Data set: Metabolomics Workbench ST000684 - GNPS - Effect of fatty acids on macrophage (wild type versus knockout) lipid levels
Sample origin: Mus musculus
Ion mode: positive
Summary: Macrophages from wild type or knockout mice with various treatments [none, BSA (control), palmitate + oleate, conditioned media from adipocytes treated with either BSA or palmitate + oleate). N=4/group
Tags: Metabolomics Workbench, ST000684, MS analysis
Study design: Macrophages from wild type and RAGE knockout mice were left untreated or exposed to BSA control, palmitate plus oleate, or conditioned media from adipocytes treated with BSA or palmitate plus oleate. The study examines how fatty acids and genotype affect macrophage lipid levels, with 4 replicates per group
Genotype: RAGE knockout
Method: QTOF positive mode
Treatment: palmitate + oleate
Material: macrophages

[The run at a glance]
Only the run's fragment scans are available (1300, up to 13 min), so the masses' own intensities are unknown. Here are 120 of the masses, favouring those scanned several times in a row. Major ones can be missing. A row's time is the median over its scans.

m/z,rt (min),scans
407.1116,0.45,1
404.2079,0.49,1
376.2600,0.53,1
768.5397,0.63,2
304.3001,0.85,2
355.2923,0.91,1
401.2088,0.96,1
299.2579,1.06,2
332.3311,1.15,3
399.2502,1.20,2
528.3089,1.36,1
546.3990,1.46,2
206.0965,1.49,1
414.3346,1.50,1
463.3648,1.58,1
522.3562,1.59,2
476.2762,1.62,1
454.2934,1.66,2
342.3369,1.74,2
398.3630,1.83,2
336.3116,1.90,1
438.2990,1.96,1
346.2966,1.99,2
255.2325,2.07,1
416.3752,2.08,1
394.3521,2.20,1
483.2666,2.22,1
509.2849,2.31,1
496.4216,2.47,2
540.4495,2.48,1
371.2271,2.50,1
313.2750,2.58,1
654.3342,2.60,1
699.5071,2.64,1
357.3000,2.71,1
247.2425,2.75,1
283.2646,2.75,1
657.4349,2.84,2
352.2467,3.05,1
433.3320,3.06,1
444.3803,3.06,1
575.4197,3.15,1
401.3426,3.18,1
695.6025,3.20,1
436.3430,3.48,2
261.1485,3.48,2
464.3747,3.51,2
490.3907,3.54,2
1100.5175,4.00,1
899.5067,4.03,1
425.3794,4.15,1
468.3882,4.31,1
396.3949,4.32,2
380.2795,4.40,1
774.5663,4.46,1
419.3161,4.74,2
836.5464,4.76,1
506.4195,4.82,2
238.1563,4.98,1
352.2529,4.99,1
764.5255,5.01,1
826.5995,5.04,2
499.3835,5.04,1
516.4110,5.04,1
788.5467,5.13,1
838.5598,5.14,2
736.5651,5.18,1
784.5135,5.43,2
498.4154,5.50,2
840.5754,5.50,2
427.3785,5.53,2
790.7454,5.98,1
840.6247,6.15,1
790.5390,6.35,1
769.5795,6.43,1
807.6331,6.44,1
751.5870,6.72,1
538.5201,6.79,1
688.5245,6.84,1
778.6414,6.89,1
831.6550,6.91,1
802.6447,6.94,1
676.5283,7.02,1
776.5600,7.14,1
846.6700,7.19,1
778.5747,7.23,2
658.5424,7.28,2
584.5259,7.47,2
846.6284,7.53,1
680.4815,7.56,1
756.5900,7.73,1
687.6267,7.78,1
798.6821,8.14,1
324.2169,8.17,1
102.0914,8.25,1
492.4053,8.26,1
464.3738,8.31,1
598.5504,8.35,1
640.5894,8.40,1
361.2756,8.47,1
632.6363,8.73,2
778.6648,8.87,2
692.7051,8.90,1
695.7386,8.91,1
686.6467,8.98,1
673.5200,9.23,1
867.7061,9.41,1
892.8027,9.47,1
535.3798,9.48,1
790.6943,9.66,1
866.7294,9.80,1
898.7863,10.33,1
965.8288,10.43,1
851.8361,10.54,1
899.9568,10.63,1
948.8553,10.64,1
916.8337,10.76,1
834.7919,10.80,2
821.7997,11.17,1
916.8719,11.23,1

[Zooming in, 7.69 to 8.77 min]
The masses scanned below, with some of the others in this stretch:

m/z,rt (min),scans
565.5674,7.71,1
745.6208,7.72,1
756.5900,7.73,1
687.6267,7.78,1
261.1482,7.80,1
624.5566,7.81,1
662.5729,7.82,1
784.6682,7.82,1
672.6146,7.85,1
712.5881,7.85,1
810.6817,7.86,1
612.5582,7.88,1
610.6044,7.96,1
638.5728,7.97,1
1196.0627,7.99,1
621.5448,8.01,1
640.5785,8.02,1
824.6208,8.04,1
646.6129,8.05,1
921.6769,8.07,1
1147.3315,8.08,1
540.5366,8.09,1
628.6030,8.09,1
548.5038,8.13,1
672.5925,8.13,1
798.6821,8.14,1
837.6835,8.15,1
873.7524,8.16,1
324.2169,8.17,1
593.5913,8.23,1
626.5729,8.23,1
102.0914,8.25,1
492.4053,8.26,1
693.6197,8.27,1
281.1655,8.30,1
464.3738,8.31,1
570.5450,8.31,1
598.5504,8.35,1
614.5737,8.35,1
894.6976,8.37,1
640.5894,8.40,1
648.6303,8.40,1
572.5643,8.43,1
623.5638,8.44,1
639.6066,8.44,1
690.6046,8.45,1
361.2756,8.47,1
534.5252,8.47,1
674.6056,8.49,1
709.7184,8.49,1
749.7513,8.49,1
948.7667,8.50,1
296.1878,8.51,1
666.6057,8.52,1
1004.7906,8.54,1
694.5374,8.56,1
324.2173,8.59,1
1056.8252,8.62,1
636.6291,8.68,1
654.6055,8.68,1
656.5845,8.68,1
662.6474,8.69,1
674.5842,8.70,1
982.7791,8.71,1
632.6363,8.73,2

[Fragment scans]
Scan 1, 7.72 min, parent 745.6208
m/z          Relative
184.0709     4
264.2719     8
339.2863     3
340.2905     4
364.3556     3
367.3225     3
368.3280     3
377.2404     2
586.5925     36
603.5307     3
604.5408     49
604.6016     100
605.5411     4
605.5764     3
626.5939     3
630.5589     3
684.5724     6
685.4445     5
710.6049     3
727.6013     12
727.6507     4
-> Likely formula C42H85N2O6P ([M+H]+, ion C42H86N2O6P+). A better scan would help confirm this.
Fragment ions: 586.5925 C40H76NO+ | 604.5408 C35H75NO4P+ | 604.6016 C40H78NO2+ | 684.5724 C40H79NO5P+ (C2H7NO lost)

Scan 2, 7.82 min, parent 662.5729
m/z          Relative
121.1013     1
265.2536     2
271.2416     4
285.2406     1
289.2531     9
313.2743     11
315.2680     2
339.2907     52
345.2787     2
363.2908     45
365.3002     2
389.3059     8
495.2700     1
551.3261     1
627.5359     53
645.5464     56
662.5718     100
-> Level 3: DG 18:1_20:3 | C41H72O5 | [M+NH4]+.
Fragment ions: 271.2416 C20H31+ | 289.2531 C20H33O+ | 313.2743 C19H37O3+ | 339.2907 C21H39O3+ | 363.2908 C23H39O3+ | 389.3059 C25H41O3+ | 627.5359 C41H71O4+ (H2O + NH3 lost) | 645.5464 C41H73O5+ (NH3 lost) | 662.5718 C41H76NO5+ (precursor)

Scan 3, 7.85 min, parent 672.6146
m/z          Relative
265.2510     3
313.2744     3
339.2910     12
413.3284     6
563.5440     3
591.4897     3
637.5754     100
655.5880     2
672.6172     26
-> Mass differences fit H2O + NH3 to 637.5754. Tentative formulas, best first: C40H82NO6+ 0.87. If right, neutral C40H78O6, [M+NH4]+. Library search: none.

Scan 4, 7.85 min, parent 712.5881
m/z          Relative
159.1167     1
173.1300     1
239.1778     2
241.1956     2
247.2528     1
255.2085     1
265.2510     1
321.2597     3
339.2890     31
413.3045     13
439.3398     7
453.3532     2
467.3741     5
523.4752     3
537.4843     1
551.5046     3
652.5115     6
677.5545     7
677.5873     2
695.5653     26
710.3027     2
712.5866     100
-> Fragments are those of a diacylglycerol. Mass fits DG 18:1_24:6, C45H74O5, as [M+NH4]+.
Fragment ions: 159.1167 C12H15+ | 241.1956 C18H25+ | 265.2510 C18H33O+ | 339.2890 C21H39O3+ | 413.3045 C27H41O3+ | 439.3398 C26H47O5+ | 467.3741 C28H51O5+ | 537.4843 C34H65O4+ | 551.5046 C35H67O4+ | 712.5866 C45H78NO5+ (precursor)

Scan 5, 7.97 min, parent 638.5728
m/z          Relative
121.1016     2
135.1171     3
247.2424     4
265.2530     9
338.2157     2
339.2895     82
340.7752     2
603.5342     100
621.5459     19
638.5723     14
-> DG 18:1_18:1, C39H72O5, [M+NH4]+; diacylglycerol by its class-specific fragments.
Fragment ions: 247.2424 C18H31+ | 265.2530 C18H33O+ | 339.2895 C21H39O3+ | 603.5342 C39H71O4+ (H2O + NH3 lost) | 621.5459 C39H73O5+ (NH3 lost) | 638.5723 C39H76NO5+ (precursor)

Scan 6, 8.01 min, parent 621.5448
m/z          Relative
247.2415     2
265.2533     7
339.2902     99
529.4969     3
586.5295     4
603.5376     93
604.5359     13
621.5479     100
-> Comes out with scan 5, and together they fit one molecule, C39H72O5, as [M+NH4]+ there and [M+H]+ here. So this ion is probably C39H73O5+.
Fragment ions: 265.2533 C18H33O+ | 339.2902 C21H39O3+ | 603.5376 C39H71O4+ (H2O lost) | 621.5479 C39H73O5+ (precursor)

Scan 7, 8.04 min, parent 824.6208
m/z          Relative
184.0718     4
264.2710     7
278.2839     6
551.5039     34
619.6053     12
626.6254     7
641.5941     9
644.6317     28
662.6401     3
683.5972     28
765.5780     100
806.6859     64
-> Likely formula C47H86NO8P ([M+H]+, ion C47H87NO8P+).
Fragment ions: 278.2839 C19H36N+ | 551.5039 C35H67O4+ | 626.6254 C43H80NO+ | 644.6317 C43H82NO2+ | 683.5972 C45H79O4+ | 765.5780 C45H82O7P+ (C2H5NO lost)

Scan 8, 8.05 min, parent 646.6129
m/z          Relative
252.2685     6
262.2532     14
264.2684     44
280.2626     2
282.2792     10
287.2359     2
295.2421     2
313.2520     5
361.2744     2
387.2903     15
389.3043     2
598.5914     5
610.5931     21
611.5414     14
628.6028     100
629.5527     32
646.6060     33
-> Fragments are those of a ceramide. Mass fits Cer 42:3;O2, C42H79NO3, as [M+H]+.
Fragment ions: 252.2685 C17H34N+ | 262.2532 C18H32N+ | 264.2684 C18H34N+ | 282.2792 C18H36NO+ | 313.2520 C22H33O+ | 598.5914 C41H76NO+ (CH4O2 lost) | 610.5931 C42H76NO+ (2 H2O lost) | 628.6028 C42H78NO2+ (H2O lost) | 646.6060 C42H80NO3+ (precursor)

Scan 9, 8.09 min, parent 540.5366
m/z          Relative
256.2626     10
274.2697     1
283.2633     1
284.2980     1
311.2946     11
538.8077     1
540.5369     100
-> Ion formula C34H70NO3+; adduct and structure open.
Fragment ions: 256.2626 C16H34NO+ | 283.2633 C18H35O2+ | 311.2946 C20H39O2+ | 540.5369 C34H70NO3+ (precursor)

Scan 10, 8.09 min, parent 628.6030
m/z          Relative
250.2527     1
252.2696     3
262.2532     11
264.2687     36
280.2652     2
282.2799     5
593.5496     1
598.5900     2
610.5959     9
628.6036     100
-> Comes out with scan 8, and the two masses fit one molecule, C42H79NO3, as [M+H]+ there and [M+H-H2O]+ here. So this ion is probably C42H78NO2+.
Fragment ions: 252.2696 C17H34N+ | 262.2532 C18H32N+ | 264.2687 C18H34N+ | 282.2799 C18H36NO+ | 598.5900 C41H76NO+ (CH2O lost) | 628.6036 C42H78NO2+ (precursor)

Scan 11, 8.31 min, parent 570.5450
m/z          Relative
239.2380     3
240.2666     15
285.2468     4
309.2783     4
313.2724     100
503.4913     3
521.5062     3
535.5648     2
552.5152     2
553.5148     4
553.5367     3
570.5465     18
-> Tentative formulas, best first: C35H72NO4+ 0.83. If right, neutral C35H68O4, [M+NH4]+. Under C35H72NO4+: fragment formulas: 313.2724 C19H37O3+, 309.2783 C20H37O2+. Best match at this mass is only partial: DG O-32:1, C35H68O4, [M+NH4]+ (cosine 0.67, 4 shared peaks).

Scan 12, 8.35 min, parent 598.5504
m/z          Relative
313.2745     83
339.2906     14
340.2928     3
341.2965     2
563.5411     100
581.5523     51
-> Tentative composition C37H73O5+. What was isolated is the M+1 isotope of that ion.

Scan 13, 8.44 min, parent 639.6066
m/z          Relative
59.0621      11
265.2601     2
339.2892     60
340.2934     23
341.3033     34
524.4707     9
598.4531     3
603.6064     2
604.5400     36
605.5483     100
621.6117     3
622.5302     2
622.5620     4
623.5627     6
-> Tentative formulas, best first: C39H79N2O4+ 0.09. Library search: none.

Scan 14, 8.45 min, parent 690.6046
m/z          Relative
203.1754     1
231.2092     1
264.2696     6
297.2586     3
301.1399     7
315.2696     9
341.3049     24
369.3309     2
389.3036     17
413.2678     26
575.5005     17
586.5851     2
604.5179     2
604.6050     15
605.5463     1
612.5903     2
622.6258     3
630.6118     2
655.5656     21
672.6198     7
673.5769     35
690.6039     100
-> Ion formula C43H80NO5+; adduct and structure open. Likely class: Glycerolipids.
Fragment ions: 264.2696 C18H34N+ | 297.2586 C22H33+ | 315.2696 C22H35O+ | 341.3049 C21H41O3+ | 389.3036 C25H41O3+ | 575.5005 C37H67O4+ | 604.6050 C40H78NO2+ (C3H2O3 lost) | 655.5656 C43H75O4+ (H2O + NH3 lost) | 673.5769 C43H77O5+ (NH3 lost) | 690.6039 C43H80NO5+ (precursor)

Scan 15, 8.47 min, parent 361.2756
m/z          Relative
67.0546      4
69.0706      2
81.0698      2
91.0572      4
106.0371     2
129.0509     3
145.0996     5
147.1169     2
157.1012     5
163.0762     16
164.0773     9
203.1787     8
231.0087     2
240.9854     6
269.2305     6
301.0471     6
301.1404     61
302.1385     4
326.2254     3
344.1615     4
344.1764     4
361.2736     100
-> By mass alone: 157.1012 C12H13+, 67.0546 C5H7+. No confident formula. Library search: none.

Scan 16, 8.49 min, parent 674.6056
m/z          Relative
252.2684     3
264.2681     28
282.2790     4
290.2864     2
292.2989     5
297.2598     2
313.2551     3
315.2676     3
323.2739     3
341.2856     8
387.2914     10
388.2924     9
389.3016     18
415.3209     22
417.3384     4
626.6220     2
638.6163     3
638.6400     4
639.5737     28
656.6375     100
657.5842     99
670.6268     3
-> Ion formula C43H80NO4+; adduct and structure open. Likely class: Glycerolipids.
Fragment ions: 264.2681 C18H34N+ | 292.2989 C20H38N+ | 341.2856 C24H37O+ | 639.5737 C43H75O3+ (H2O + NH3 lost) | 657.5842 C43H77O4+ (NH3 lost)

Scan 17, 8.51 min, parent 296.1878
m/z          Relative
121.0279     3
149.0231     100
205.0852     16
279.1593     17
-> Likely Dibutyl phthalate, CCCCOC(=O)c1ccccc1C(=O)OCCCC or a close isomer (C16H22O4, [M+NH4]+). Likely class: Benzene and substituted derivatives.
Possible structures for C16H22O4 [M+NH4]+ (probability): 45% Dibutyl phthalate, CCCCOC(=O)c1ccccc1C(=O)OCCCC | 3% Diisobutyl phthalate, CC(C)COC(=O)c1ccccc1C(=O)OCC(C)C | 52% something else
Fragment ions: 149.0231 C8H5O3+ | 279.1593 C16H23O4+ (NH3 lost)

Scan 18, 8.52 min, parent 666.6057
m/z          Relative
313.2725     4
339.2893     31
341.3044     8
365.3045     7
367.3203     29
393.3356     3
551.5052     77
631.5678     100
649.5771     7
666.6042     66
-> Ion formula C41H80NO5+; adduct and structure open. Likely class: Glycerolipids.
Fragment ions: 313.2725 C19H37O3+ | 339.2893 C21H39O3+ | 341.3044 C21H41O3+ | 365.3045 C23H41O3+ | 367.3203 C23H43O3+ | 631.5678 C41H75O4+ (H2O + NH3 lost) | 649.5771 C41H77O5+ (NH3 lost) | 666.6042 C41H80NO5+ (precursor)

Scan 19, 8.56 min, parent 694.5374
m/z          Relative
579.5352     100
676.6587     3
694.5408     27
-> Tentative composition C37H77NO8P+. A better scan would help confirm this.

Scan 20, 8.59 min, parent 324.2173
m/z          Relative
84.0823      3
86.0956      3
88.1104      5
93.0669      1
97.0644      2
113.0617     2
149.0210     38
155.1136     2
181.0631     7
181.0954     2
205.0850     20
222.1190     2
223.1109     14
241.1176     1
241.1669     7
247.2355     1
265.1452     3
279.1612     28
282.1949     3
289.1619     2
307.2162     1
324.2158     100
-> Tentative composition C18H30NO4+. A better scan would help confirm this.

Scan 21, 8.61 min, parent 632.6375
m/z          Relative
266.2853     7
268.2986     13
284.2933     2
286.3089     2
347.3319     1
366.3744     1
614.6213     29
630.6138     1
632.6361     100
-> Ion formula C42H82NO2+; adduct and structure open.
Fragment ions: 266.2853 C18H36N+ | 268.2986 C18H38N+ | 284.2933 C18H38NO+ | 286.3089 C18H40NO+ | 614.6213 C42H80NO+ (H2O lost) | 632.6361 C42H82NO2+ (precursor)

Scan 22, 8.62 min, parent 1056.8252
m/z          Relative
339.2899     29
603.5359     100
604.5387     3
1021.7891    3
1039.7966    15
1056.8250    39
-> Tentative composition C60H115NO11P+.
Possible structures for C60H111O11P [M+NH4]+ (probability): 10% CCCCCCCCC=CCCCCCCCC(=O)OCC(O)COP(=O)(O)OCC(COC(=O)CCCCCCCC=CCCCCCCCC)OC(=O)CCCCCCCC=CCCCCCCCC | 6% CCCCCCCCC=CCCCCCCCC(=O)OCC(COP(=O)(O)OCC(CO)OC(=O)CCCCCCCC=CCCCCCCCC)OC(=O)CCCCCCCC=CCCCCCCCC | 84% something else
Fragment ions: 339.2899 C21H39O3+ | 603.5359 C39H71O4+ | 1039.7966 C60H112O11P+ (NH3 lost) | 1056.8250 C60H115NO11P+ (precursor)

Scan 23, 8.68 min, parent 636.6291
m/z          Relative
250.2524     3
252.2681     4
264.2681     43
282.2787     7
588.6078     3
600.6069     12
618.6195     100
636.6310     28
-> Fragments are those of a ceramide. Mass fits Cer 18:1;O2/23:0, C41H81NO3, as [M+H]+.
Fragment ions: 264.2681 C18H34N+ | 282.2787 C18H36NO+ | 600.6069 C41H78NO+ (2 H2O lost) | 618.6195 C41H80NO2+ (H2O lost) | 636.6310 C41H82NO3+ (precursor)

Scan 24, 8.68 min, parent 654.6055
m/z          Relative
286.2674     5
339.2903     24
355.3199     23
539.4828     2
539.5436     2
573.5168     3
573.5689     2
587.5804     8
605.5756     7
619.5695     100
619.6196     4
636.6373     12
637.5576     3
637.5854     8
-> Level 3: DG 18:1_19:0 | C40H76O5 | [M+NH4]+.
Fragment ions: 339.2903 C21H39O3+ | 355.3199 C22H43O3+

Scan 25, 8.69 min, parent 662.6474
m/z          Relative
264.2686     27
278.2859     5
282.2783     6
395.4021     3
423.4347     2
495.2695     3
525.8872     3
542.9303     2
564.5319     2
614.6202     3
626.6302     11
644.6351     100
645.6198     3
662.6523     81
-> Mass differences fit H2O to 644.6351. Tentative formulas, best first: C43H84NO3+ 0.94. If right, neutral C43H83NO3, [M+H]+. Under C43H84NO3+: assigned product ions: 644.6351 C43H82NO2+, 282.2783 C18H36NO+, 264.2686 C18H34N+. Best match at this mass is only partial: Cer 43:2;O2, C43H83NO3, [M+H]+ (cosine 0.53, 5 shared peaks).

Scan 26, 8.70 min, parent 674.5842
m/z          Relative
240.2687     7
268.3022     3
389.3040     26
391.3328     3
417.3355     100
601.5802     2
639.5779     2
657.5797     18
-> Comes out with scan 23, and the two masses fit one molecule, C41H81NO3, as [M+H]+ there and [M+K]+ here. Probably Cer 41:1;O2, C41H81NO3, as [M+K]+. Another ion of the same compound would help confirm this.
Fragment ions: 240.2687 C16H34N+

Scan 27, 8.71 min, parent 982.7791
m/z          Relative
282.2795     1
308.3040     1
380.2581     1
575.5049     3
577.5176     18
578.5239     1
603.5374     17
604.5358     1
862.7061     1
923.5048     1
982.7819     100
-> Tentative composition C57H109NO9P+.
Fragment ions: 380.2581 C25H34NO2+ | 575.5049 C37H67O4+ | 577.5176 C37H69O4+ | 603.5374 C39H71O4+ | 982.7819 C57H109NO9P+ (precursor)

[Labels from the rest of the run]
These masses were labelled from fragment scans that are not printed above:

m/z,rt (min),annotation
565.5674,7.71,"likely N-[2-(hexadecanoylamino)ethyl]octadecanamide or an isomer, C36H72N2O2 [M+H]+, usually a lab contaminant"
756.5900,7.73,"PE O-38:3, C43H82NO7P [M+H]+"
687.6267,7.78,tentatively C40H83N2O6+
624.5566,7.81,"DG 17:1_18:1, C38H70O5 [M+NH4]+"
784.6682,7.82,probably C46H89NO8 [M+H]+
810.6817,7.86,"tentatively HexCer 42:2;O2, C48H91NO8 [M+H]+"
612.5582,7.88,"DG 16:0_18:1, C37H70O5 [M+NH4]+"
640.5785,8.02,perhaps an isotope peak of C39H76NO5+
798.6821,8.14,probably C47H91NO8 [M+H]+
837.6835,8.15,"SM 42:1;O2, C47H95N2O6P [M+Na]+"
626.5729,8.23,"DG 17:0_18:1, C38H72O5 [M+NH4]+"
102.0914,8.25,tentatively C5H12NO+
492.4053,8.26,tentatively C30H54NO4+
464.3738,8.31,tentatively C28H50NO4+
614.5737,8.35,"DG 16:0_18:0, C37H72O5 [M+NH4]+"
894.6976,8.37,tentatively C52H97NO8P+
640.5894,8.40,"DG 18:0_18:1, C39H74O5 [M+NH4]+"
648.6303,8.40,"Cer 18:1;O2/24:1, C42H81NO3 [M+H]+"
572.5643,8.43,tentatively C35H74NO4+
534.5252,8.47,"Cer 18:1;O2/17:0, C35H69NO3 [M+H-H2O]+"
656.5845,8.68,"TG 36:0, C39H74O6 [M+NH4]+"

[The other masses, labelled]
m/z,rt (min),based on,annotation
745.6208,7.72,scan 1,probably C42H85N2O6P [M+H]+
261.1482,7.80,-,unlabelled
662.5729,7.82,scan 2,"DG 18:1_20:3, C41H72O5 [M+NH4]+"
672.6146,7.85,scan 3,unlabelled
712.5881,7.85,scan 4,"DG 18:1_24:6, C45H74O5 [M+NH4]+"
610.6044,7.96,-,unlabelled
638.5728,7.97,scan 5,"DG 18:1_18:1, C39H72O5 [M+NH4]+"
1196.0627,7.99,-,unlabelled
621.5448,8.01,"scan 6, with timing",probably [M+H]+ of the molecule that gives 638.5728 (DG 18:1_18:1)
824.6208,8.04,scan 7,probably C47H86NO8P [M+H]+
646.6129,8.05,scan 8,"Cer 42:3;O2, C42H79NO3 [M+H]+"
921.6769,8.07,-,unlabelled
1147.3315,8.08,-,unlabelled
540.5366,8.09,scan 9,C34H70NO3+
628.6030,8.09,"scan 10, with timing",probably [M+H-H2O]+ of the molecule that gives 646.6129 (Cer 42:3;O2)
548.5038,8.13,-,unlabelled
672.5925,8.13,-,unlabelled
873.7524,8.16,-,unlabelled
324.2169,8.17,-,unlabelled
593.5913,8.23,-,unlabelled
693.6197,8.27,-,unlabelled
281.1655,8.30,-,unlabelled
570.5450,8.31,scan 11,unlabelled
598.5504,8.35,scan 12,perhaps an isotope peak of C37H73O5+
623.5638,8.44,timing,probably [M+H]+ of the molecule that gives 640.5894 (DG 18:0_18:1)
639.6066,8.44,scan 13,unlabelled
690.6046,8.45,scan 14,C43H80NO5+
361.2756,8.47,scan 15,unlabelled
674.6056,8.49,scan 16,C43H80NO4+
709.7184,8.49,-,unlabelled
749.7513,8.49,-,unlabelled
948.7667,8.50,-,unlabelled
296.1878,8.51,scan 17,"likely Dibutyl phthalate or an isomer, C16H22O4 [M+NH4]+, usually a lab contaminant"
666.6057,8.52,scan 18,C41H80NO5+
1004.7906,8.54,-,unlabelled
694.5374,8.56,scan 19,tentatively C37H77NO8P+
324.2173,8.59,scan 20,tentatively C18H30NO4+
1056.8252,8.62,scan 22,tentatively C60H115NO11P+
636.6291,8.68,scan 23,"Cer 18:1;O2/23:0, C41H81NO3 [M+H]+"
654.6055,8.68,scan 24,"DG 18:1_19:0, C40H76O5 [M+NH4]+"
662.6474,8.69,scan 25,unlabelled
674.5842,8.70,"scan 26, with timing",probably [M+K]+ of the molecule that gives 636.6291 (Cer 18:1;O2/23:0)
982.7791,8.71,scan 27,tentatively C57H109NO9P+
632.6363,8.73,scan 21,C42H82NO2+

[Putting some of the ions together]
- At 7.97 min, 2 masses probably come from one molecule, DG 18:1_18:1 (C39H72O5): 638.5728 [M+NH4]+ and 621.5448 [M+H]+.
- At 8.05 min, 2 masses probably come from one molecule, Cer 42:3;O2 (C42H79NO3): 646.6129 [M+H]+ and 628.6030 [M+H-H2O]+.
- At 8.40 min, 2 masses probably come from one molecule, DG 18:0_18:1 (C39H74O5): 640.5894 [M+NH4]+ and 623.5638 [M+H]+.
- At 8.68 min, 2 masses probably come from one molecule, Cer 18:1;O2/23:0 (C41H81NO3): 636.6291 [M+H]+ and 674.5842 [M+K]+.